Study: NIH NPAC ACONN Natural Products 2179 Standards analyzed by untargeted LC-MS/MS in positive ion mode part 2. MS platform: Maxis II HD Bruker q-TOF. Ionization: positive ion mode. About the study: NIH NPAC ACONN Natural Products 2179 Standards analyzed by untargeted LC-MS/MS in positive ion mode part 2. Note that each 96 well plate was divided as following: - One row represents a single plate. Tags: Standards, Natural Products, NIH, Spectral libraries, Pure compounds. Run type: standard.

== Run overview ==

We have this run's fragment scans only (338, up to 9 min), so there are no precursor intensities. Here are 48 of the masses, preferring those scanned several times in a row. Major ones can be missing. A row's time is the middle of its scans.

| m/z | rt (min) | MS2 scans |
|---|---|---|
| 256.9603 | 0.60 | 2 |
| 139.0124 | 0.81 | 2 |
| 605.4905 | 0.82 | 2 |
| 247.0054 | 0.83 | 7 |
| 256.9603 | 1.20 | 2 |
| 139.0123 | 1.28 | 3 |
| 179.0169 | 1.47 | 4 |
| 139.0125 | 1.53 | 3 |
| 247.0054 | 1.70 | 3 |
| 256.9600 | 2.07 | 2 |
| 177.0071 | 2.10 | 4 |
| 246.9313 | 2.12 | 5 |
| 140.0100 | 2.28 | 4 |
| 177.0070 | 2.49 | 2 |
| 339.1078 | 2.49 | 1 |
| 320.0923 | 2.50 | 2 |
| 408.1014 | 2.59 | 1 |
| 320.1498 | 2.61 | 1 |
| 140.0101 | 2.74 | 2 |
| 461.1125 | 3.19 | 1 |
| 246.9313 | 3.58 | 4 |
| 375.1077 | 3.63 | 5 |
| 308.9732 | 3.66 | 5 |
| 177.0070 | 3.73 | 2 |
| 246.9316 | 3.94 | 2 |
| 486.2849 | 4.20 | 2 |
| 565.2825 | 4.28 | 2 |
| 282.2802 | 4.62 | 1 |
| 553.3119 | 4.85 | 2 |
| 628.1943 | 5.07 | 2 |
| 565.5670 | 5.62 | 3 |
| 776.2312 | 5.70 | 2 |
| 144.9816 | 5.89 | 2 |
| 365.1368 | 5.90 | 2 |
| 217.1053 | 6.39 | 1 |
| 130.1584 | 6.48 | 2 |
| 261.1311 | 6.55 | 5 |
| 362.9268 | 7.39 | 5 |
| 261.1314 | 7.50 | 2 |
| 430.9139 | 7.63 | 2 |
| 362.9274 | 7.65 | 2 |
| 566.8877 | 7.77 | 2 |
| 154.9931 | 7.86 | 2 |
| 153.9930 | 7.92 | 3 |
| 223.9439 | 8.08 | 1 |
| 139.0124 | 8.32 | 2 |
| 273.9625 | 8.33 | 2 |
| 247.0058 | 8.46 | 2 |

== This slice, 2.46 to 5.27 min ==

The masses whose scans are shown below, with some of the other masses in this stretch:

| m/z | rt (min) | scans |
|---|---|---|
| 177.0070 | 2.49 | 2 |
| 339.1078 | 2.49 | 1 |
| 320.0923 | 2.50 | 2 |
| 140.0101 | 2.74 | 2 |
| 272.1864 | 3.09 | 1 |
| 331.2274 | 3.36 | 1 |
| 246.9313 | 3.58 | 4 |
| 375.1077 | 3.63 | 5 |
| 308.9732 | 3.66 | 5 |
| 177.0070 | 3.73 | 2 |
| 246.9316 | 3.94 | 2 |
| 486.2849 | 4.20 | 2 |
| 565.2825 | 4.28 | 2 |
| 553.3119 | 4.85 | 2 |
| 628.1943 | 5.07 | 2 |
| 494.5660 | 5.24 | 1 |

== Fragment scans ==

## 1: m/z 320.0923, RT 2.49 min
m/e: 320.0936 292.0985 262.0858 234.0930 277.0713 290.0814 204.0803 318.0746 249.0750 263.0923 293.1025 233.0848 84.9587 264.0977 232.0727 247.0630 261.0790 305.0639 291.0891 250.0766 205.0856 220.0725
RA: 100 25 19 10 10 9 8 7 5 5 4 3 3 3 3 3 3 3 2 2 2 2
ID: Likely formula C19H14NO4 ([M]+, ion C19H14NO4+).
Candidates for C19H14NO4 [M]+, with the chance of each: Coptisine, c1c2c(cc3c1OCO3)-c1cc3ccc4c(c3c[n+]1CC2)OCO4, p=21%; C1=C2c3ccc4c(c3C=[N+]2CCc2cc3c(cc21)OCO3)OCO4, p=10%; Pseudocoptisine, c1c2c(cc3c1OCO3)-c1cc3cc4c(cc3c[n+]1CC2)OCO4, p=6%; c1c2c(cc3c1OCO3)-[n+]1cc3c4c(ccc3cc1CC2)OCO4, p=3%; not listed, p=60%

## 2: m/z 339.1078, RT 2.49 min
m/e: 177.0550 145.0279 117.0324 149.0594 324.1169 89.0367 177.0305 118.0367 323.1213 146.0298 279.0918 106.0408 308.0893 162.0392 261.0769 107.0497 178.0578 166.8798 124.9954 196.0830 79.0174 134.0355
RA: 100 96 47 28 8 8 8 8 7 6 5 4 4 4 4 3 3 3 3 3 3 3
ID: Composition C16H19O8+; not identified further.

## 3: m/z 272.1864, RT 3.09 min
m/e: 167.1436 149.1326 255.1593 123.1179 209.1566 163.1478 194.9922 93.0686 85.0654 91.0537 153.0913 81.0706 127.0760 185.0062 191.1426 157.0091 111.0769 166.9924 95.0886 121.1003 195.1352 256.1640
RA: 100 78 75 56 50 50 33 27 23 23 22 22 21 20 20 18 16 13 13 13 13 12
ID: Likely formula C14H22O4 ([M+NH4]+, ion C14H26NO4+).

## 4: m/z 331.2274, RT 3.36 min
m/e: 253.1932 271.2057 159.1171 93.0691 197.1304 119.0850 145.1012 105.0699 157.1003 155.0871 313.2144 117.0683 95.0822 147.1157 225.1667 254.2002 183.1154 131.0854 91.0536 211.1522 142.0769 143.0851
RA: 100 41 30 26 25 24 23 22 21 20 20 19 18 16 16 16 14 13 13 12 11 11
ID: Composition C21H31O3+; not identified further.

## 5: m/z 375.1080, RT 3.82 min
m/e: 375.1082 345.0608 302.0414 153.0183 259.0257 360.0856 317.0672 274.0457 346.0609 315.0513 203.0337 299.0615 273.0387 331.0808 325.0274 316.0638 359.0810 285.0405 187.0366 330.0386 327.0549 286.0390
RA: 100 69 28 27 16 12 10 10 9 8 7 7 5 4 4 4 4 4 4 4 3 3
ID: Likely formula C19H18O8 ([M+H]+, ion C19H19O8+).
Candidates for C19H18O8 [M+H]+, with the chance of each: 5,7-Dihydroxy-2',3',4',5'-tetramethoxyflavone, COc1cc(-c2cc(=O)c3c(O)cc(O)cc3o2)c(OC)c(OC)c1OC, p=24%; COc1cc(OC)c(-c2oc3cc(O)cc(O)c3c(=O)c2OC)cc1OC, p=7%; COc1cc(OC)c(OC)c(-c2c(OC)oc3cc(O)cc(O)c3c2=O)c1, p=5%; not listed, p=64%

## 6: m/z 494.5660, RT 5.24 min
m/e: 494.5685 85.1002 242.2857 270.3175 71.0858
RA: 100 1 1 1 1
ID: Composition C34H72N+; not identified further. Class: Organonitrogen compounds.

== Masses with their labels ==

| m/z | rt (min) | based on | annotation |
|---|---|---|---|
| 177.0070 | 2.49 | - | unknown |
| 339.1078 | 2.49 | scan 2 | C16H19O8+ |
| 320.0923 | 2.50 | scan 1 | probably C19H14NO4 [M]+ |
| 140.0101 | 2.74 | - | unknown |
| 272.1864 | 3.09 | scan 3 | probably C14H22O4 [M+NH4]+ |
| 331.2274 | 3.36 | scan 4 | C21H31O3+ |
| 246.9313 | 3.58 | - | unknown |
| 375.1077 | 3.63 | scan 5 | probably C19H18O8 [M+H]+ |
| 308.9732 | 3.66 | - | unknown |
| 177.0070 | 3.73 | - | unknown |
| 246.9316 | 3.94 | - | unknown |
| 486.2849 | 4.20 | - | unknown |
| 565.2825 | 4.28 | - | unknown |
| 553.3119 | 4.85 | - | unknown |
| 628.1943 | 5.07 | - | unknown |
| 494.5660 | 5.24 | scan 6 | C34H72N+ |